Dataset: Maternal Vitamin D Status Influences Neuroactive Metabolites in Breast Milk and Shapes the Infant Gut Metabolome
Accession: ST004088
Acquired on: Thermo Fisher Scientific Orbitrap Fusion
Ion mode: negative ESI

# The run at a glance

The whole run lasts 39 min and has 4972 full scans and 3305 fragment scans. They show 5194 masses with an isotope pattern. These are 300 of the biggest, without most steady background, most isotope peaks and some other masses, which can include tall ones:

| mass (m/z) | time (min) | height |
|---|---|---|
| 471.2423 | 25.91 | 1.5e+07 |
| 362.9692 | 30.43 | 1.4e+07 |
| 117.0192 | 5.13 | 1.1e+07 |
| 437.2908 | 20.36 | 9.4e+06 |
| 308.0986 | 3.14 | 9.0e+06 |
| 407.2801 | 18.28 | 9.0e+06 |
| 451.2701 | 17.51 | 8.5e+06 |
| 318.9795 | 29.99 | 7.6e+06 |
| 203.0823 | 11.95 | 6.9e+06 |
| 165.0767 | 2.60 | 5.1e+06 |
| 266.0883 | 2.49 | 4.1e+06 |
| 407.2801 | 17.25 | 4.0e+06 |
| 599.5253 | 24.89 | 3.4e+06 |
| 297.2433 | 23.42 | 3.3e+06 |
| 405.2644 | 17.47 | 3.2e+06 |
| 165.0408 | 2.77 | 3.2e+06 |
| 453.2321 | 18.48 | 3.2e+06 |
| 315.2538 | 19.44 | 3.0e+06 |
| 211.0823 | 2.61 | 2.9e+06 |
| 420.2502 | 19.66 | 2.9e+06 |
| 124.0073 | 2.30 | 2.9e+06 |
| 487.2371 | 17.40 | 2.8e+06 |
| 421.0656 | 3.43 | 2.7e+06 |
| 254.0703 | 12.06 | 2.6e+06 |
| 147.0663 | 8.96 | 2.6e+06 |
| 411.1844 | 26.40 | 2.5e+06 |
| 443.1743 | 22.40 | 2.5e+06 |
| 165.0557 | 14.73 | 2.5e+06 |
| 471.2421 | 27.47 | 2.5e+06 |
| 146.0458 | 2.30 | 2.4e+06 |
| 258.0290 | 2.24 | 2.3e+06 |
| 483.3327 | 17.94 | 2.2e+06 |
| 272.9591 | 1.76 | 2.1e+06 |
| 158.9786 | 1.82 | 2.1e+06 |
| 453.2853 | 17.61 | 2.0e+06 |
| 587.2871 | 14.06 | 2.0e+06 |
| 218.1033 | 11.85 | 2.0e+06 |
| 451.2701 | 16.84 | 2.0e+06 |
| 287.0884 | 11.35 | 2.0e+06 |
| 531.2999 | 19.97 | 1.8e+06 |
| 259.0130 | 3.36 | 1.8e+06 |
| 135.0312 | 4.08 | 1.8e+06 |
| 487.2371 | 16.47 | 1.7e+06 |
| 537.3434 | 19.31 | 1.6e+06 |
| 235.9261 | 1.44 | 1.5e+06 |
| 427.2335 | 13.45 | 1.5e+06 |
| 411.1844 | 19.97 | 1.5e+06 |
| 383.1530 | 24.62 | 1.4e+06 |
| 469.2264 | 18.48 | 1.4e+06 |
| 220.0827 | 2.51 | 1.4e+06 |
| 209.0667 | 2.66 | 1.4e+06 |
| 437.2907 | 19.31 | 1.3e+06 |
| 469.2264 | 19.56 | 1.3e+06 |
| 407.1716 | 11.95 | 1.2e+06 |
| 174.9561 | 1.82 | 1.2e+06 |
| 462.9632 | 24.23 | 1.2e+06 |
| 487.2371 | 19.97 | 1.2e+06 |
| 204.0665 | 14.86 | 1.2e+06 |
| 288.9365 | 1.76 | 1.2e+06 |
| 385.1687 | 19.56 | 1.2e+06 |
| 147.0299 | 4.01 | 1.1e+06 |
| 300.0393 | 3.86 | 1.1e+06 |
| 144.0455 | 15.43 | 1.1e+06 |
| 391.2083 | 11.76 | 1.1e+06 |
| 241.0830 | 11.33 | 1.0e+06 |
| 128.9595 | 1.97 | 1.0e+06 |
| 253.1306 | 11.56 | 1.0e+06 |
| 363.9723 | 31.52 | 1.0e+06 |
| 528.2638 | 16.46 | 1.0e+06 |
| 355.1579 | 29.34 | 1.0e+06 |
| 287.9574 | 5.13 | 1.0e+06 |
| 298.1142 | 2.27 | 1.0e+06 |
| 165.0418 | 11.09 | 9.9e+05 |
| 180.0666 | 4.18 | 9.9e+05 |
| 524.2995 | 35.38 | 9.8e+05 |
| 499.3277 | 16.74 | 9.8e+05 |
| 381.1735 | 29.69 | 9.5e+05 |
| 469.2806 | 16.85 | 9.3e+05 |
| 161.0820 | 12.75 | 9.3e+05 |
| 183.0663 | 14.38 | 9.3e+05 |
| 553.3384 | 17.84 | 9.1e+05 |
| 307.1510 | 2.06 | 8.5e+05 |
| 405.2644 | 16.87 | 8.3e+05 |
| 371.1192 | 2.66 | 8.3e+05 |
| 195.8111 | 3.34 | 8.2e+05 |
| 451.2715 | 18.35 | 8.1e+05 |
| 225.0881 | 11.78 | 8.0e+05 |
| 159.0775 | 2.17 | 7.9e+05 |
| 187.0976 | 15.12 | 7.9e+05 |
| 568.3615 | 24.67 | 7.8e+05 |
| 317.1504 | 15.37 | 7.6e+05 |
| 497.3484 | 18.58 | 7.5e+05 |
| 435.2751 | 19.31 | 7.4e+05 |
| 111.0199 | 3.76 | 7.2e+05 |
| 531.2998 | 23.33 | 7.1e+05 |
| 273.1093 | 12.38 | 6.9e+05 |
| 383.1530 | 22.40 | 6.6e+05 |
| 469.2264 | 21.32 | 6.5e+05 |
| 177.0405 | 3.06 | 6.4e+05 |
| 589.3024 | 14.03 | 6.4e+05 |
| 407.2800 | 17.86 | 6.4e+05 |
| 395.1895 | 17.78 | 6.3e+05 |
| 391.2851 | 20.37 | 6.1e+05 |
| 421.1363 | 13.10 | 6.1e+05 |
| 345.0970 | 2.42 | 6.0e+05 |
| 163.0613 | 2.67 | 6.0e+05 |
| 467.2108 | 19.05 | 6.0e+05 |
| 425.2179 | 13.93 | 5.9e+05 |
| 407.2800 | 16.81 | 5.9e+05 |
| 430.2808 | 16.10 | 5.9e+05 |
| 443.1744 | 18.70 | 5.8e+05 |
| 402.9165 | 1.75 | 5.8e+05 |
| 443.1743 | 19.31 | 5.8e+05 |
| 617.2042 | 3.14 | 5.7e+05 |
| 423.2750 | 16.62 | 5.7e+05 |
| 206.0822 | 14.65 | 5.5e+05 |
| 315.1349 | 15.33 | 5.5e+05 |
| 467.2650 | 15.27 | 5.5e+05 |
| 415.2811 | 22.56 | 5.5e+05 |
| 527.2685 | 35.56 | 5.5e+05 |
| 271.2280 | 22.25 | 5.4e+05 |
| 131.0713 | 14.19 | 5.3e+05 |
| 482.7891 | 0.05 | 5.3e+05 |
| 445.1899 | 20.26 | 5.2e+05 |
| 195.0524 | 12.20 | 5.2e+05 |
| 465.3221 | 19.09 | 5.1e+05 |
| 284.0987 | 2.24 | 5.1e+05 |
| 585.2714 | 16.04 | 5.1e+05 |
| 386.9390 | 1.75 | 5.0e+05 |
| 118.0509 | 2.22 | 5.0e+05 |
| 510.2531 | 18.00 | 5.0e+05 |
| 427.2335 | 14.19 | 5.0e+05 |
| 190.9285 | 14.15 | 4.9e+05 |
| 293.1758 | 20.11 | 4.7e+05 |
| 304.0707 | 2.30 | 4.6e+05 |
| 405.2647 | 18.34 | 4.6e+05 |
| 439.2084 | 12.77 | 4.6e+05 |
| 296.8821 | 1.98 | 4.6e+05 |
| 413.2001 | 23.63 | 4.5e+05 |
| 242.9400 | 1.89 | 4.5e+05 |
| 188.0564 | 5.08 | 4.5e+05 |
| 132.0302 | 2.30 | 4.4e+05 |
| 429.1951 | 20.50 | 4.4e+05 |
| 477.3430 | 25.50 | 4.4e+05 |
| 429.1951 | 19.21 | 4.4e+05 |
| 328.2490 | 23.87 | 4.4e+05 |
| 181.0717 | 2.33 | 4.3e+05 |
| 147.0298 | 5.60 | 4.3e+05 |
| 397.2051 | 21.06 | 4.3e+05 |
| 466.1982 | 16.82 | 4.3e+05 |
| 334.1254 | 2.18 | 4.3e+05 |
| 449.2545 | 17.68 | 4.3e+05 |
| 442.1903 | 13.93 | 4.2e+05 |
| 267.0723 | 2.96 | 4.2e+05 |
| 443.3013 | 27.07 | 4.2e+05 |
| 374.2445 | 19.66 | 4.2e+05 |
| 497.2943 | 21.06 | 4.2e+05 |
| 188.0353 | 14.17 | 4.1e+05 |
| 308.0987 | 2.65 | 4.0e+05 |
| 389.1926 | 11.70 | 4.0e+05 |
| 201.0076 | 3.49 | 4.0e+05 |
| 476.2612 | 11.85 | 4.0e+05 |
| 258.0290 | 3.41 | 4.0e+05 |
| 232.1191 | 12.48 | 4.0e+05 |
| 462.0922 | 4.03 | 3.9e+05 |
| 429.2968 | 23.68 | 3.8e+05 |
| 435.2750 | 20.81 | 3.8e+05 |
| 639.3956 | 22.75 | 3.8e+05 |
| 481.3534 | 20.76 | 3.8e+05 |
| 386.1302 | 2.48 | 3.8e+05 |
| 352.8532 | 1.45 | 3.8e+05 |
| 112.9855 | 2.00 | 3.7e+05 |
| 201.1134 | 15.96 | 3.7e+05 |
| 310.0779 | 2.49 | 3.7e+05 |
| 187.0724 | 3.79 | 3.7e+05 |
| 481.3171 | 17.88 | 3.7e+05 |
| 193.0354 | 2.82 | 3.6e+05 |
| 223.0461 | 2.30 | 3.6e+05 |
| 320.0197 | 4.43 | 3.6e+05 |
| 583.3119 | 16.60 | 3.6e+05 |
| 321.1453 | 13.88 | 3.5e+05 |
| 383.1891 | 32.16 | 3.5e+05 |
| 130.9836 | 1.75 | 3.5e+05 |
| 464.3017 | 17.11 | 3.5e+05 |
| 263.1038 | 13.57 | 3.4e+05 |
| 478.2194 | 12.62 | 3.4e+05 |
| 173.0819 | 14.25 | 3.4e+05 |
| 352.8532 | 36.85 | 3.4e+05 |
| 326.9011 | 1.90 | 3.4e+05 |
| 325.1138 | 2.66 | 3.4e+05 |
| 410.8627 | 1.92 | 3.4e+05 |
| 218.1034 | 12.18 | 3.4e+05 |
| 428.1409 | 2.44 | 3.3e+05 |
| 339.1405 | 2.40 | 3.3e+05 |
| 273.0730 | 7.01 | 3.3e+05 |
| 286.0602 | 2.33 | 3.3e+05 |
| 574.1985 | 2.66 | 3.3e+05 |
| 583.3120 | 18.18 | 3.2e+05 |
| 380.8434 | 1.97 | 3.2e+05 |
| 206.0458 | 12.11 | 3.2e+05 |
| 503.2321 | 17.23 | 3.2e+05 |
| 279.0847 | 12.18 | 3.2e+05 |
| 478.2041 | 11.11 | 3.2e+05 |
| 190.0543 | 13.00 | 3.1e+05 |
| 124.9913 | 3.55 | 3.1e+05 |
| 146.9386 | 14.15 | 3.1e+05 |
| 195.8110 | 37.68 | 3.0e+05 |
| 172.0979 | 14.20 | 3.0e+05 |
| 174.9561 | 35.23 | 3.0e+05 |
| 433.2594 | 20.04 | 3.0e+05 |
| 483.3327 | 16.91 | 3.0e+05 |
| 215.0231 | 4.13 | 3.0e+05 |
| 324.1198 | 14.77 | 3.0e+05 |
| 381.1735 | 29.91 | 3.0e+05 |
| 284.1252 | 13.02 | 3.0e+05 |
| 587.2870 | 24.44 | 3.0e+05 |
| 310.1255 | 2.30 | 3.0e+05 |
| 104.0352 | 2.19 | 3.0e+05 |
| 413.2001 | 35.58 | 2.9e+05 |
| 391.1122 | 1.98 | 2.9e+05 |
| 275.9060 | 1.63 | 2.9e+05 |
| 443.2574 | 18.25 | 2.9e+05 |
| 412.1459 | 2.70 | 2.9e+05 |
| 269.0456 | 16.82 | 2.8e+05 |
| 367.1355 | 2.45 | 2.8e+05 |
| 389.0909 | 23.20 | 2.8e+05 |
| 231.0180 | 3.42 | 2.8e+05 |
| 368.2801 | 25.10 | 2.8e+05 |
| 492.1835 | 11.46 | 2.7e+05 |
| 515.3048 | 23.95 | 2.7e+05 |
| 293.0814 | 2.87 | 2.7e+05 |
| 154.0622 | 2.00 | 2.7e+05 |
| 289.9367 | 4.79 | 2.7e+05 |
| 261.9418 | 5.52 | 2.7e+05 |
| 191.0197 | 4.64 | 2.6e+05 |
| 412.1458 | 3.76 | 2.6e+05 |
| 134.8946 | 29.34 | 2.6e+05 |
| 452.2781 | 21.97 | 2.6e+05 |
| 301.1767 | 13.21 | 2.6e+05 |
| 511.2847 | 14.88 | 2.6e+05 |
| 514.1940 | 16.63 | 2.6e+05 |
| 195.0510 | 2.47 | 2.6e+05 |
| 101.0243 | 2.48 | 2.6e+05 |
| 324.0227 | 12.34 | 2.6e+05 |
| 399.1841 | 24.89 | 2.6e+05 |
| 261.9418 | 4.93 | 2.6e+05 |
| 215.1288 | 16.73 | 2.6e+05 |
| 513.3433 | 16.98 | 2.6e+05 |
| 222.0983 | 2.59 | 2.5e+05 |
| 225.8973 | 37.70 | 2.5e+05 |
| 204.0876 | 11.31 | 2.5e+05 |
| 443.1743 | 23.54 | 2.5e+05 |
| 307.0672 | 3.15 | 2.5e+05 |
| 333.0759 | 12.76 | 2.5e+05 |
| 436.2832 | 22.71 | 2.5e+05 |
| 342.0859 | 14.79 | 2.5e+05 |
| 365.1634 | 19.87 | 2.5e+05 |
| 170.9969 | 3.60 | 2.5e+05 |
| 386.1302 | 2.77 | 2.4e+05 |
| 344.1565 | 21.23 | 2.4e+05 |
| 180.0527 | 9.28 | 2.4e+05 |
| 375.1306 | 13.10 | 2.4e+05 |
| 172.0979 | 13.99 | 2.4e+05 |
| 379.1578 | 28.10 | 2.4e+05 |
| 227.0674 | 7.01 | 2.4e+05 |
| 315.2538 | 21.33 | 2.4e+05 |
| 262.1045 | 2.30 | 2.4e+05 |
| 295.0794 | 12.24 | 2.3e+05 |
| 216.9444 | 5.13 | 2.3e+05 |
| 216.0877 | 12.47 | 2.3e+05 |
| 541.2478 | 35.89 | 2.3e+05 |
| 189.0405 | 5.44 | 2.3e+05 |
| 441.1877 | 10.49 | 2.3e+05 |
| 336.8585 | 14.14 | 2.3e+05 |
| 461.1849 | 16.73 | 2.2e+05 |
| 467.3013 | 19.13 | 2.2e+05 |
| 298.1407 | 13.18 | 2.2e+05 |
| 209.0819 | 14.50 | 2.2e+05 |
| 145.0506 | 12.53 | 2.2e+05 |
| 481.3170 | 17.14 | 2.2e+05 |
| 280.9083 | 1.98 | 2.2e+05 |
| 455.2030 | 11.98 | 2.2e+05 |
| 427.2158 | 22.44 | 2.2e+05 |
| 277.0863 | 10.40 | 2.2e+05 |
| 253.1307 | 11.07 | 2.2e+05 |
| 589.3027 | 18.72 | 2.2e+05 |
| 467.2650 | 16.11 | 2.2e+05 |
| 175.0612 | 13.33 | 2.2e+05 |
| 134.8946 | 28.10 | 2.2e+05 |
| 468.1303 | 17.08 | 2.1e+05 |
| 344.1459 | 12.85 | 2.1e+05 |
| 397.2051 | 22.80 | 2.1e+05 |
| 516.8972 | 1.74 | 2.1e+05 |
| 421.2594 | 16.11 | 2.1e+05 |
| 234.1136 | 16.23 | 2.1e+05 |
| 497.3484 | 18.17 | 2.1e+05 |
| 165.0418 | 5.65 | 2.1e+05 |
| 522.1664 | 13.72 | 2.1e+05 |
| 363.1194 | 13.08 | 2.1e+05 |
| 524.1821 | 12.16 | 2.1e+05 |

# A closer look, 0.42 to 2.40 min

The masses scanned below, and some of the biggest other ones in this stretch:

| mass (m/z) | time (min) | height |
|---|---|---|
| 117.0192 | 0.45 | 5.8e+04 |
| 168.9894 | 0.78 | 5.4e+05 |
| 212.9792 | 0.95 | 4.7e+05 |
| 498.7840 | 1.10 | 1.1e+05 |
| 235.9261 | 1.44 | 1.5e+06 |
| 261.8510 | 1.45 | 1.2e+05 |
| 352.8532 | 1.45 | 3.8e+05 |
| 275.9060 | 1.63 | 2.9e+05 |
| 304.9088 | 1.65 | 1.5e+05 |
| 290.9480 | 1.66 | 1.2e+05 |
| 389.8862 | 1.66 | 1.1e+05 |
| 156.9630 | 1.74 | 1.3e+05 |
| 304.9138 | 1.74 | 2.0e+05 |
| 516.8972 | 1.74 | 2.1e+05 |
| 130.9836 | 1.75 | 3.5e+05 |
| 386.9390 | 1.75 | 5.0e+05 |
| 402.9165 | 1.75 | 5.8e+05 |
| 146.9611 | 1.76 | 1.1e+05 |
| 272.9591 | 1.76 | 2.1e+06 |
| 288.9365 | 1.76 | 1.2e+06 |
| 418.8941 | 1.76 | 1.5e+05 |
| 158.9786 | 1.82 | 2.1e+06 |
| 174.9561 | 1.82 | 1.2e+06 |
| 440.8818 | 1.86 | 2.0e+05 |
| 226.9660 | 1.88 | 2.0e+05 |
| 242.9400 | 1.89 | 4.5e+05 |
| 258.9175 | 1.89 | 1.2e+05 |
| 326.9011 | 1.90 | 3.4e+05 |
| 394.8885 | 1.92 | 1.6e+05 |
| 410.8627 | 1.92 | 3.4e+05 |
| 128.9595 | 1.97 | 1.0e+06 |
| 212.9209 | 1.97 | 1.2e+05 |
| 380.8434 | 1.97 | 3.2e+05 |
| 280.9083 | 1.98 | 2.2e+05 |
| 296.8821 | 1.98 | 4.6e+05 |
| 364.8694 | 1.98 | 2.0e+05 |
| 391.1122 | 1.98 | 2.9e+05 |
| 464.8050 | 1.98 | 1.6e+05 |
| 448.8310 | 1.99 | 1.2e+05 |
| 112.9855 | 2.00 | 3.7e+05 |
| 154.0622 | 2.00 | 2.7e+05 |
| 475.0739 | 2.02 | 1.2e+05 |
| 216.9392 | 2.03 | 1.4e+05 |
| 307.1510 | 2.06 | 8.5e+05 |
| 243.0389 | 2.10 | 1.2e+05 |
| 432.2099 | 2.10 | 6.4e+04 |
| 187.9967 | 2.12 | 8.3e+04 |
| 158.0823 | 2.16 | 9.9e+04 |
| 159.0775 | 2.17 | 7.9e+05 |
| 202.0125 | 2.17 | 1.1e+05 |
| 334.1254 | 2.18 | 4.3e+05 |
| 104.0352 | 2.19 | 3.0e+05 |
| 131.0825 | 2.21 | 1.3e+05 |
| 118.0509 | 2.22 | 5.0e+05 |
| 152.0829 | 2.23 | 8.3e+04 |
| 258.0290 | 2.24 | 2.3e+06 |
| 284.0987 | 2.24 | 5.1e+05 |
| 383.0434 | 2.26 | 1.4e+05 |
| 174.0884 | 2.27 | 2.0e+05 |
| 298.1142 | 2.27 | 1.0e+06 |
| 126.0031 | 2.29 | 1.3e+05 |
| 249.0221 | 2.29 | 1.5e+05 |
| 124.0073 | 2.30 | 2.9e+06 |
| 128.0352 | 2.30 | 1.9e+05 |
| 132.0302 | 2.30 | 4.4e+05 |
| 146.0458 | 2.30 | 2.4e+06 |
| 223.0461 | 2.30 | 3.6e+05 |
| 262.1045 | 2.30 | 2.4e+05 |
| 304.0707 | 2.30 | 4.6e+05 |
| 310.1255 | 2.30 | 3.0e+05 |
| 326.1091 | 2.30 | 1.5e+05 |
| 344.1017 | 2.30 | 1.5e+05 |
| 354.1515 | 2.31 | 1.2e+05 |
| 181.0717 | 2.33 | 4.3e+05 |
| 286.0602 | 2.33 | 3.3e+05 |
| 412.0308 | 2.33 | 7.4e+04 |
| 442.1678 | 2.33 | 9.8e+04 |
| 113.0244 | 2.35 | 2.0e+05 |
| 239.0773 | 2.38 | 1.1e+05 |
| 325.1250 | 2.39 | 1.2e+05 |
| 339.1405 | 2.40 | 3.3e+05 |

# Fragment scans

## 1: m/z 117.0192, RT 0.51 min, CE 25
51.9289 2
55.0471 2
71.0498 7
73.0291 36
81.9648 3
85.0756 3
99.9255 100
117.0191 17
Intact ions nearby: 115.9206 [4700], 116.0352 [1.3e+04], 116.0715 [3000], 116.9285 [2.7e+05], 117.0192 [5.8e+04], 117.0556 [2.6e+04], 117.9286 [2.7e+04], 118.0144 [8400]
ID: The ion is C4H5O4-. This scan alone may not settle the call. The spectrum may be mixed.

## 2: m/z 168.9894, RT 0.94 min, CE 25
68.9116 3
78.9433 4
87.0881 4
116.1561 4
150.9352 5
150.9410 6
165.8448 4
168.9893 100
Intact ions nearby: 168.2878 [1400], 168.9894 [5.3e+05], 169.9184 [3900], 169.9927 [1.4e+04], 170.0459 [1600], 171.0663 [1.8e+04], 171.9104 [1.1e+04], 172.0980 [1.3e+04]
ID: Reads as inorganic or metal-containing ion. (p = 0.65)

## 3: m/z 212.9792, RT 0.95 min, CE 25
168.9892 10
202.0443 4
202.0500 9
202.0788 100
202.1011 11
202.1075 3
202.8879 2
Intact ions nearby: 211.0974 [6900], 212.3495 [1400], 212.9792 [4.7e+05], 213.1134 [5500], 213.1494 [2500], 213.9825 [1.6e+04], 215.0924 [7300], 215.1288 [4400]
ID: The ion is C4F7O2-. Much of the strong signal is not assigned to this ion.

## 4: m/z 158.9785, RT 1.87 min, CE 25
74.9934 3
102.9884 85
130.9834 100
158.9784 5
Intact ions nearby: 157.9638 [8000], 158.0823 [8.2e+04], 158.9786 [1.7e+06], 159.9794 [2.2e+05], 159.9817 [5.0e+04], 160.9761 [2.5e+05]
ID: Reads as inorganic or metal-containing ion. This scan alone may not settle the call. (p = 0.78)

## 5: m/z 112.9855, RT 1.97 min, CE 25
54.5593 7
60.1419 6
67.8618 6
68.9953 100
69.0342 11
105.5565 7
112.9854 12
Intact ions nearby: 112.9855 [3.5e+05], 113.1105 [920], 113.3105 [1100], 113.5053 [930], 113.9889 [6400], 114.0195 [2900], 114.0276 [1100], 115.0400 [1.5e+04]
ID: [M-H]- of C2HF3O2, probably Trifluoroacetic acid, O=C(O)C(F)(F)F. (p = 0.77). Likely class: Carboxylic acids and derivatives. This scan alone may not settle the call.
Possible structures for C2HF3O2 [M-H]- (probability):
Trifluoroacetic acid, O=C(O)C(F)(F)F: 0.77
something else: 0.23
Peak assignments:
68.9953: CF3- loss of CO2
112.9854: C2F3O2- precursor

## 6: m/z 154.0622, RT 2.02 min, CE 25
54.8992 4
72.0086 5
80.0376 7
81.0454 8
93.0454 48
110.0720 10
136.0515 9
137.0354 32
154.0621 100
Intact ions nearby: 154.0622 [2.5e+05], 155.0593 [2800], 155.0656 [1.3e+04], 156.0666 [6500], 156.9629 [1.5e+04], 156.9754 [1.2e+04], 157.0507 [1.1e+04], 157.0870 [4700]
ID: Putatively histidine (C6H9N3O2, [M-H]-): NC(Cc1cnc[nH]1)C(=O)O Stereochemistry is not determined.
Peak assignments:
72.0086: C2H2NO2- loss of C4H6N2
80.0376: C4H4N2-•
81.0454: C4H5N2- (*Cc1cnc[nH]1)
93.0454: C5H5N2- loss of CH3NO2
110.0720: C5H8N3- loss of CO2
136.0515: C6H6N3O- loss of H2O
137.0354: C6H5N2O2- loss of NH3
154.0621: C6H8N3O2- precursor

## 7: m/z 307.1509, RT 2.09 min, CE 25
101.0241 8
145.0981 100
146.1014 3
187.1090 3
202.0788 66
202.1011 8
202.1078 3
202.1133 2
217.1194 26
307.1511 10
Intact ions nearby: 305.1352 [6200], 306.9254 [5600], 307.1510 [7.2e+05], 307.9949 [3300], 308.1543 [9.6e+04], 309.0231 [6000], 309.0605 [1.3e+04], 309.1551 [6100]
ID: C12H23N2O7-; most likely C12H24N2O7 as [M-H]-. No structure assigned. (p = 0.98). Likely class: Carboxylic acids and derivatives.
Possible structures for C12H24N2O7 [M-H]- (probability):
fructosyl-lysine, NC(CCCCNCC(=O)C(O)C(O)C(O)CO)C(=O)O: 0.22
NC(CCCCNCC1(O)OCC(O)C(O)C1O)C(=O)O: 0.11
e-Fructoselysine, NC(CCCCNCC1(O)OC(CO)C(O)C1O)C(=O)O: 0.08
NCCCCC(NCC1(O)OCC(O)C(O)C1O)C(=O)O: 0.08
NCCCCC(NCC1(O)OC(CO)C(O)C1O)C(=O)O: 0.03
something else: 0.48
Peak assignments:
101.0241: C4H5O3-
145.0981: C6H13N2O2-
217.1194: C9H17N2O4- loss of C3H6O3
307.1511: C12H23N2O7- precursor

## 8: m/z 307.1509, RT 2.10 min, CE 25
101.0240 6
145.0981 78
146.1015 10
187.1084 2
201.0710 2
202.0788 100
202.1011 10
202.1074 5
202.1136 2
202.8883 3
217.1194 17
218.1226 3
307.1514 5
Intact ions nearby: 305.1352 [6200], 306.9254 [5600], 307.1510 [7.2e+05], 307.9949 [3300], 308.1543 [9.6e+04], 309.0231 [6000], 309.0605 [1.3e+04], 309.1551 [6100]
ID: C12H23N2O7-; most likely C12H24N2O7 as [M-H]-. No structure assigned.

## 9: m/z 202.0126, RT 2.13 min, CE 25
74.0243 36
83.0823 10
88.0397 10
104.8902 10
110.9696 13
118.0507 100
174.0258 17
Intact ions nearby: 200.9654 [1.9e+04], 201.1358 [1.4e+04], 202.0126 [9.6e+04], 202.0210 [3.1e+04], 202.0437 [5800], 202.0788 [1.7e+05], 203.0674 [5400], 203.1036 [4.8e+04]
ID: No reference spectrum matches. Formula: undetermined. The spectrum may be mixed.

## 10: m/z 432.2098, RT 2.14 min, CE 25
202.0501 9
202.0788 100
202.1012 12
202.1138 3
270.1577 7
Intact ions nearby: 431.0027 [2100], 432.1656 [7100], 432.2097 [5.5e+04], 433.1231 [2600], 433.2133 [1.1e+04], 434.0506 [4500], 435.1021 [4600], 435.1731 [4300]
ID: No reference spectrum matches. Candidate ion formulas, none certain: C19H35N3O4PS- 0.33.

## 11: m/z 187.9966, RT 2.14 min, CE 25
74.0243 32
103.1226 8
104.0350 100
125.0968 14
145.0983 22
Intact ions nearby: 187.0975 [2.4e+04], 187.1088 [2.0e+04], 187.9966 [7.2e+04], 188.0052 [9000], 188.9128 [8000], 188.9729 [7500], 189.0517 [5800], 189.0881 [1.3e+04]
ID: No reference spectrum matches. Formula: undetermined.

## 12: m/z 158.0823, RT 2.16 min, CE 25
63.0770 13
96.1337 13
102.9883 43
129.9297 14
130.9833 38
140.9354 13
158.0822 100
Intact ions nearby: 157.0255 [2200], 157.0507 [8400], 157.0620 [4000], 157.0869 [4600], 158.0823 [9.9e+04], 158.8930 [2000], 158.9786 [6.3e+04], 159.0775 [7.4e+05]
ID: Ion formula probably C7H12NO3-. Much of the strong signal is not assigned to this ion.

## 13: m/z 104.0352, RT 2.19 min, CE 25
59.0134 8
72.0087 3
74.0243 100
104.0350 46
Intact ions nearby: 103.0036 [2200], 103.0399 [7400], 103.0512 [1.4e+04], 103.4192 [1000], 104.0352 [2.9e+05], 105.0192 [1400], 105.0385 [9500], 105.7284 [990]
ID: [M-H]- of C3H7NO3; best candidate, uncertain: SERINE, NC(CO)C(=O)O. (p = 0.66).
Possible structures for C3H7NO3 [M-H]- (probability):
SERINE, NC(CO)C(=O)O: 0.66
2,3-dihydroxypropanamide, NC(=O)C(O)CO: 0.08
something else: 0.26
Peak assignments:
59.0134: C2H3O2- loss of CH3NO
74.0243: C2H4NO2- loss of CH2O
104.0350: C3H6NO3- precursor

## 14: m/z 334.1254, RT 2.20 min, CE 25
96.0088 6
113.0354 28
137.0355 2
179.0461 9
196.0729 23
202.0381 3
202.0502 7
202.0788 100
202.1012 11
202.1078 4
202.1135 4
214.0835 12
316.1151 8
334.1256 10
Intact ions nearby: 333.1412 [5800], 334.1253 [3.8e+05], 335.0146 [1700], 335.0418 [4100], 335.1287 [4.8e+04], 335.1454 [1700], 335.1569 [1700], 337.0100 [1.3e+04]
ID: Ion formula probably C12H20N3O8-.

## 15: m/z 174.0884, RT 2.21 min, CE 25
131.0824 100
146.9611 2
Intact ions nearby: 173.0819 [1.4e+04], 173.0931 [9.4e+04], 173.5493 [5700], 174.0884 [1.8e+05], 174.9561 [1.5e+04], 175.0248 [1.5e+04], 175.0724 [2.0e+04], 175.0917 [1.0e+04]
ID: C6H12N3O3-; most likely C6H13N3O3 as [M-H]-. No structure assigned. (p = 0.99).
Possible structures for C6H13N3O3 [M-H]- (probability):
Citrulline, NC(=O)NCCCC(N)C(=O)O: 0.36
3-amino-5-(carbamoylamino)pentanoic acid, NC(=O)NCCC(N)CC(=O)O: 0.03
something else: 0.61
Peak assignments:
131.0824: C5H11N2O2- loss of HNCO

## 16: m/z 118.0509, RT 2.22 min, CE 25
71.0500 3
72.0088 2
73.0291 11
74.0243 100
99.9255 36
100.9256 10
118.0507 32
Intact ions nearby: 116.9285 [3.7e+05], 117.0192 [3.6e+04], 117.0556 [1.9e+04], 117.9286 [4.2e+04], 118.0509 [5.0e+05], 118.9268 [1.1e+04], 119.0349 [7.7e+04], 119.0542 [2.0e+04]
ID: C4H8NO3-; most likely C4H9NO3 as [M-H]-. No structure assigned. This scan alone may not settle the call. (p = 0.92).
Possible structures for C4H9NO3 [M-H]- (probability):
threonine, CC(O)C(N)C(=O)O: 0.41
2,3-dihydroxybutanamide, CC(O)C(O)C(N)=O: 0.07
something else: 0.52
Peak assignments:
73.0291: C3H5O2- loss of CH3NO
74.0243: C2H4NO2- loss of C2H4O
118.0507: C4H8NO3- precursor

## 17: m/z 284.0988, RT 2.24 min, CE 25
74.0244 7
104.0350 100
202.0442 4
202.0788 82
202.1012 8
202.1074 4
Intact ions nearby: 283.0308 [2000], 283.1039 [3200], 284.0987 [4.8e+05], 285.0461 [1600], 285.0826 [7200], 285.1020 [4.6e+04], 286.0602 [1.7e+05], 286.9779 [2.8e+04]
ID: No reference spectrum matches. Formula: undetermined. Losses from the precursor: C6H12O6 to 104.0350.

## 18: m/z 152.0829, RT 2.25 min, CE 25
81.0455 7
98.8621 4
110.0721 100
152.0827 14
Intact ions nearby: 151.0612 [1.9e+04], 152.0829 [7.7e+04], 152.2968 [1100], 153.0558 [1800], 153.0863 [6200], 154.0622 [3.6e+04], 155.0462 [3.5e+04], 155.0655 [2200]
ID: C7H10N3O-; most likely C7H11N3O as [M-H]-. No structure assigned. (p = 0.98).
Possible structures for C7H11N3O [M-H]- (probability):
N-Acetylhistamine, CC(=O)NCCc1c[nH]cn1: 0.41
something else: 0.59
Peak assignments:
81.0455: C4H5N2- loss of C3H5NO
110.0721: C5H8N3- loss of C2H2O
152.0827: C7H10N3O- precursor

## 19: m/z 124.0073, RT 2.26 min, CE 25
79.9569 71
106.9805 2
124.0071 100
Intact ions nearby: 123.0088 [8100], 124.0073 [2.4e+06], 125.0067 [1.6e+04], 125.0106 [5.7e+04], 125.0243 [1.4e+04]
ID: Best structure, with high confidence: Taurine, NCCS(=O)(=O)O (C2H7NO3S, [M-H]-). (p = 0.97). Likely class: Organic sulfonic acids and derivatives.
Possible structures for C2H7NO3S [M-H]- (probability):
Taurine, NCCS(=O)(=O)O: 0.97
something else: 0.03

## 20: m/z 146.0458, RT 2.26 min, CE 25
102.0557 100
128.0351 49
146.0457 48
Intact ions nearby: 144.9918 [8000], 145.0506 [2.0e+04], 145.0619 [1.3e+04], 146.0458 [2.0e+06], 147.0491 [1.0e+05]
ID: [M-H]- of C5H9NO4, probably glutamic acid, NC(CCC(=O)O)C(=O)O. (p = 0.76).
Possible structures for C5H9NO4 [M-H]- (probability):
glutamic acid, NC(CCC(=O)O)C(=O)O: 0.76
something else: 0.24
Peak assignments:
102.0557: C4H8NO2- loss of CO2
128.0351: C5H6NO3- loss of H2O
146.0457: C5H8NO4- precursor

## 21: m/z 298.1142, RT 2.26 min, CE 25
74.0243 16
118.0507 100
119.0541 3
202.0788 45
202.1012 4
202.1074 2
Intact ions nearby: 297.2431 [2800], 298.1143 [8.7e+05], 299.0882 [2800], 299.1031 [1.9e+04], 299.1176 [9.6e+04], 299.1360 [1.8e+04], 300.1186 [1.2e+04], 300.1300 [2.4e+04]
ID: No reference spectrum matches. Formula: undetermined. Losses from the precursor: C6H12O6 to 118.0507.

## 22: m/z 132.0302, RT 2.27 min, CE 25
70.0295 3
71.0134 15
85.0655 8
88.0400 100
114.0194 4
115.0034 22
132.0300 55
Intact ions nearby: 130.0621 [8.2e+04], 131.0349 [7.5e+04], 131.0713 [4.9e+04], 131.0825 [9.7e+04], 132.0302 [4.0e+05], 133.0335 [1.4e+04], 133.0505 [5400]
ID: Best structure, with high confidence: Aspartic acid, NC(CC(=O)O)C(=O)O (C4H7NO4, [M-H]-). (p = 0.97).
Possible structures for C4H7NO4 [M-H]- (probability):
Aspartic acid, NC(CC(=O)O)C(=O)O: 0.97
something else: 0.03
Peak assignments:
71.0134: C3H3O2- loss of CH3NO2
88.0400: C3H6NO2- loss of CO2
114.0194: C4H4NO3- loss of H2O
115.0034: C4H3O4- loss of NH3
132.0300: C4H6NO4- precursor

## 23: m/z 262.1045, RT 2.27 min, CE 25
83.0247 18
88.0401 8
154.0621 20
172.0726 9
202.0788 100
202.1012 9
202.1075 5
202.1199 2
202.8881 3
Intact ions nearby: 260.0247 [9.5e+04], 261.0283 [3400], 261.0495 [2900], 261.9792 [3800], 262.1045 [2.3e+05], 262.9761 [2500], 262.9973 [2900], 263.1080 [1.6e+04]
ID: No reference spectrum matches. Formula: undetermined.

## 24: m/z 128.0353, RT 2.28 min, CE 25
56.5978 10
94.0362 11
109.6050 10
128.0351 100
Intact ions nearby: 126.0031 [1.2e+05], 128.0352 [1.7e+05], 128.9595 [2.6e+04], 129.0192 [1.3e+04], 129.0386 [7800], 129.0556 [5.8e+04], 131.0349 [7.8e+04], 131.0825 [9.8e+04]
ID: Appears at about the same time as scan 20, whose fragments include this mass, so it may be a piece formed before the scan. From this scan alone: The ion is C5H6NO3-. This ion alone may not settle the call.

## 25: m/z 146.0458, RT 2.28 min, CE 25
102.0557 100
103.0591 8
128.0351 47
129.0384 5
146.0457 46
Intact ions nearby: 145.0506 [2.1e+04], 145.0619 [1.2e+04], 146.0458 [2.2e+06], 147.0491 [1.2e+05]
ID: The ion is C5H8NO4-. (p = 1.00).
Peak assignments:
102.0557: C4H8NO2- loss of CO2
128.0351: C5H6NO3- loss of H2O
146.0457: C5H8NO4- precursor

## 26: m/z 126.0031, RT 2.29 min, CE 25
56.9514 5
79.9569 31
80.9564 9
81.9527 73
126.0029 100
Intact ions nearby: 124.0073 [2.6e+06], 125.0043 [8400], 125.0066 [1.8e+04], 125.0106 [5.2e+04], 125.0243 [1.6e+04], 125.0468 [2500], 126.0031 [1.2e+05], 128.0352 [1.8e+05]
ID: Reads as inorganic or metal-containing ion. (p = 0.80)

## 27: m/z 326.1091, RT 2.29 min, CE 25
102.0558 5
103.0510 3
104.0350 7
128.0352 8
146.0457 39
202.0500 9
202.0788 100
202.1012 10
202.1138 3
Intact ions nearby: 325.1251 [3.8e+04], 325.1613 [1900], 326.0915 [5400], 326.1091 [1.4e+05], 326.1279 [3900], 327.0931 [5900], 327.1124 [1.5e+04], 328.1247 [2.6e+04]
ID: The ion is C11H20NO10-. This ion alone may not settle the call.

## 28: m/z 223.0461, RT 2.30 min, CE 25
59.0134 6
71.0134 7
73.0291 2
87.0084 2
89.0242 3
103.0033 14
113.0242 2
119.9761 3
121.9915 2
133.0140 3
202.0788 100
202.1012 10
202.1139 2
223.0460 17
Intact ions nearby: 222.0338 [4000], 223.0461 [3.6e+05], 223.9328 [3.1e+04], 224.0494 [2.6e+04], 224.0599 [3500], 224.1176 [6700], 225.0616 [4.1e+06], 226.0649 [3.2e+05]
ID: Ion formula probably C7H11O8-. Much of the strong signal is not assigned to this ion.

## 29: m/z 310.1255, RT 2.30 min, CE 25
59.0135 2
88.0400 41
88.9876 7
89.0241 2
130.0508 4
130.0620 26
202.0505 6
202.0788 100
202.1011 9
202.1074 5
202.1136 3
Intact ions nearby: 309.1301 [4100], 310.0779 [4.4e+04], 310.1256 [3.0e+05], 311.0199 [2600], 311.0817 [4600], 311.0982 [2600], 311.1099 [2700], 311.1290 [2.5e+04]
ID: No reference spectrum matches. Formula: undetermined. Losses from the precursor: C6H12O6 to 130.0620.

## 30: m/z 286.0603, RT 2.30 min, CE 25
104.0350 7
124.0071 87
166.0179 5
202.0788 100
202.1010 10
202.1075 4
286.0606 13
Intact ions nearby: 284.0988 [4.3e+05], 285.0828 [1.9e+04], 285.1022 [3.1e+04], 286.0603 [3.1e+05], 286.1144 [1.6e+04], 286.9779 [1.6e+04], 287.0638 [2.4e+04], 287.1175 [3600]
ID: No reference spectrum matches. Formula: undetermined. Losses from the precursor: C6H10O5 to 124.0071.

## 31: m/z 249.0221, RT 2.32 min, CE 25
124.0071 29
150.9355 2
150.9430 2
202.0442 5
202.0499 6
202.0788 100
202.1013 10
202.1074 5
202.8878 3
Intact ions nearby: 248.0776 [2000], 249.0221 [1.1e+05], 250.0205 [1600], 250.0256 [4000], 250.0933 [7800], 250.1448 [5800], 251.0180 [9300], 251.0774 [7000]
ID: Elutes with scan 19, and the two masses fit one molecule, C2H7NO3S, as [M-H]- there and [2M-H]- here. So this ion is probably C4H13N2O6S2-.

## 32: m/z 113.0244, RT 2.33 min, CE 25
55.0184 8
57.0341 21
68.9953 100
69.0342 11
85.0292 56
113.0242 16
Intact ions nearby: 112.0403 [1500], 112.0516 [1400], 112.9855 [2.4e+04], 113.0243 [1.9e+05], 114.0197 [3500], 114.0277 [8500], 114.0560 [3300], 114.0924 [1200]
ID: C5H5O3-; most likely C5H6O3 as [M-H]-. No structure assigned.

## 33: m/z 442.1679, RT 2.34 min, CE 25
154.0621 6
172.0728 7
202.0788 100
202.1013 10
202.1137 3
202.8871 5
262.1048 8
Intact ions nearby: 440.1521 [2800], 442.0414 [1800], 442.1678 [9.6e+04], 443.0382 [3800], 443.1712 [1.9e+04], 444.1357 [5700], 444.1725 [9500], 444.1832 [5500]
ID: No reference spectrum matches. Formula: undetermined.

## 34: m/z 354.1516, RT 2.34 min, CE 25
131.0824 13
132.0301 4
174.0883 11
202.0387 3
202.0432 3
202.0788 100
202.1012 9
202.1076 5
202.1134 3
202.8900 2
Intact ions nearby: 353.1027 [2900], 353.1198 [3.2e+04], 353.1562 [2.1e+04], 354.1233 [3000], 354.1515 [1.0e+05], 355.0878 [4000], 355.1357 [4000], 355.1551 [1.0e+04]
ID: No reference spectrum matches. Formula: undetermined. Losses from the precursor: C6H12O6 to 174.0883.

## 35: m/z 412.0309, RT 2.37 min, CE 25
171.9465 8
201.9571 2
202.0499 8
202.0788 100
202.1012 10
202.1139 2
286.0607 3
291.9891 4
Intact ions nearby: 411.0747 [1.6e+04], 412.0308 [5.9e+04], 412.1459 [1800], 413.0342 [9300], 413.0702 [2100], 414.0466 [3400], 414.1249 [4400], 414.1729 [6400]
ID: Probably not a sample metabolite as such: copper adduct ion, CuC13H19NO10-. (p = 0.52)

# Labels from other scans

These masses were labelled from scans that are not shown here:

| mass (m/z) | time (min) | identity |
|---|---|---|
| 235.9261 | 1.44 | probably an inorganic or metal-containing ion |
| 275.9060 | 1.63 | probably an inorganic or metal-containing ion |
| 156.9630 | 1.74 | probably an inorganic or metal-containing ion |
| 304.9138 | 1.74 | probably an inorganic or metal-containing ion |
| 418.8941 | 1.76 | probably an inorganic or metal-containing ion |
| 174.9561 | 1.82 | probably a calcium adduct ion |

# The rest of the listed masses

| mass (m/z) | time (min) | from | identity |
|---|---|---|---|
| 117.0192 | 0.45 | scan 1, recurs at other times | probably C4H5O4- (the spectrum may be mixed) (perhaps background, or a peak's tail) |
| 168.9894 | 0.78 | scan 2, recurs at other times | probably an inorganic or metal-containing ion (perhaps background, or a peak's tail) |
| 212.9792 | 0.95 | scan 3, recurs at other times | probably C4F7O2- (the spectrum may be mixed) (perhaps background, or a peak's tail) |
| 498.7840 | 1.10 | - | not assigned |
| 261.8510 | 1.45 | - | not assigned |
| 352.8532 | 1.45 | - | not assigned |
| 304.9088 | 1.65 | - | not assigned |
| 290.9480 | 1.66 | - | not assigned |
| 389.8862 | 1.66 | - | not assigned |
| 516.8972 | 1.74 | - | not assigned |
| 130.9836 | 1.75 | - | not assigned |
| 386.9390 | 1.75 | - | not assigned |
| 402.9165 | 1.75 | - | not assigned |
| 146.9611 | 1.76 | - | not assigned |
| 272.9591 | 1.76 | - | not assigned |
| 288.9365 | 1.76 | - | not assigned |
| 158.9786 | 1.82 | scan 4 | probably an inorganic or metal-containing ion |
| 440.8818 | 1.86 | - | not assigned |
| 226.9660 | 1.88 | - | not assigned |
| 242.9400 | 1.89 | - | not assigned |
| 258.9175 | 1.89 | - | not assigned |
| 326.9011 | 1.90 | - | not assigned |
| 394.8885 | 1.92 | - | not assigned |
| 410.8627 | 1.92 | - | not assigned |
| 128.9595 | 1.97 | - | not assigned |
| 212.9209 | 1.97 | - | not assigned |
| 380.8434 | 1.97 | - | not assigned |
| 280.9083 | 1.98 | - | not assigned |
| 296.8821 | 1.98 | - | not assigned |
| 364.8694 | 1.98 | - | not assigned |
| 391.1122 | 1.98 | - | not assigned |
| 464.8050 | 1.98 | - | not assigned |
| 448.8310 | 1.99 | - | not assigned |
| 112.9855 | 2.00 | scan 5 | likely Trifluoroacetic acid, C2HF3O2 [M-H]-, usually a lab contaminant |
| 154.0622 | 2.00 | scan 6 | putatively histidine, C6H9N3O2 [M-H]- |
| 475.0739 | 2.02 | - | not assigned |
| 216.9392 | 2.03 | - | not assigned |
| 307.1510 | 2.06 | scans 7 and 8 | probably C12H24N2O7 [M-H]- |
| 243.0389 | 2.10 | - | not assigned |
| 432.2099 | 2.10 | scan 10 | not assigned |
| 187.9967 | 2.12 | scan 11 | not assigned |
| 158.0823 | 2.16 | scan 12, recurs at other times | tentatively C7H12NO3- (the spectrum may be mixed) (perhaps background, or a peak's tail) |
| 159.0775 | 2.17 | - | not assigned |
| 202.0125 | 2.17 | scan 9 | not assigned |
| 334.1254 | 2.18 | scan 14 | tentatively C12H20N3O8- |
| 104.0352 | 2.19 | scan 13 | tentatively SERINE, C3H7NO3 [M-H]- |
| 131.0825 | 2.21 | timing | probably an in-source fragment of the molecule that gives 174.0884 (C6H13N3O3) |
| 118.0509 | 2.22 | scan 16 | probably C4H9NO3 [M-H]- |
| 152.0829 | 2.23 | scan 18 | probably C7H11N3O [M-H]- |
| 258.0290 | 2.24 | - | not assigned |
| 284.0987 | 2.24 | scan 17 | not assigned |
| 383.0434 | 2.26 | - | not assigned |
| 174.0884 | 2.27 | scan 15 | probably C6H13N3O3 [M-H]- |
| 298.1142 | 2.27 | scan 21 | not assigned |
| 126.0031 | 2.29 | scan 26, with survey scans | probably an isotope peak of 124.0073 |
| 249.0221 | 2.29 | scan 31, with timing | probably [2M-H]- of the molecule that gives 124.0073 (Taurine) |
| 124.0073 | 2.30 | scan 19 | Taurine, C2H7NO3S [M-H]- |
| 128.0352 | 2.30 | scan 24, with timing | C5H6NO3-, probably an in-source fragment of the molecule that gives 146.0458 (likely glutamic acid) |
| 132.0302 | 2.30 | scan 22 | Aspartic acid, C4H7NO4 [M-H]- |
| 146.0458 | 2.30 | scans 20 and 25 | likely glutamic acid, C5H9NO4 [M-H]- |
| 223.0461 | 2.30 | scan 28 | tentatively C7H11O8- (the spectrum may be mixed) |
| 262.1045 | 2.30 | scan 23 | not assigned |
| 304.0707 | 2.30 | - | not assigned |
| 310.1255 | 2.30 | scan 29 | not assigned |
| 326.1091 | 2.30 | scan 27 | probably C11H20NO10- |
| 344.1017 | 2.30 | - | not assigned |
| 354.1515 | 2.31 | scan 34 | not assigned |
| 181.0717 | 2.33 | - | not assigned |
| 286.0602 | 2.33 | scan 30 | not assigned |
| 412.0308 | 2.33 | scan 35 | probably a copper adduct ion |
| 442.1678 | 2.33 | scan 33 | not assigned |
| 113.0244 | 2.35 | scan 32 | probably C5H6O3 [M-H]- |
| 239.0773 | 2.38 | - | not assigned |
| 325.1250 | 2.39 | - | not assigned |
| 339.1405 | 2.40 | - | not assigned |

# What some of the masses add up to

- At 2.27 min, 2 masses probably come from one molecule, C6H13N3O3: 174.0884 [M-H]- and 131.0825 fragment.
- At 2.30 min, 2 masses probably come from one molecule, Taurine (C2H7NO3S): 124.0073 [M-H]- and 249.0221 [2M-H]-.
- At 2.30 min, 2 masses probably come from one molecule, likely glutamic acid (C5H9NO4): 146.0458 [M-H]- and 128.0352 fragment.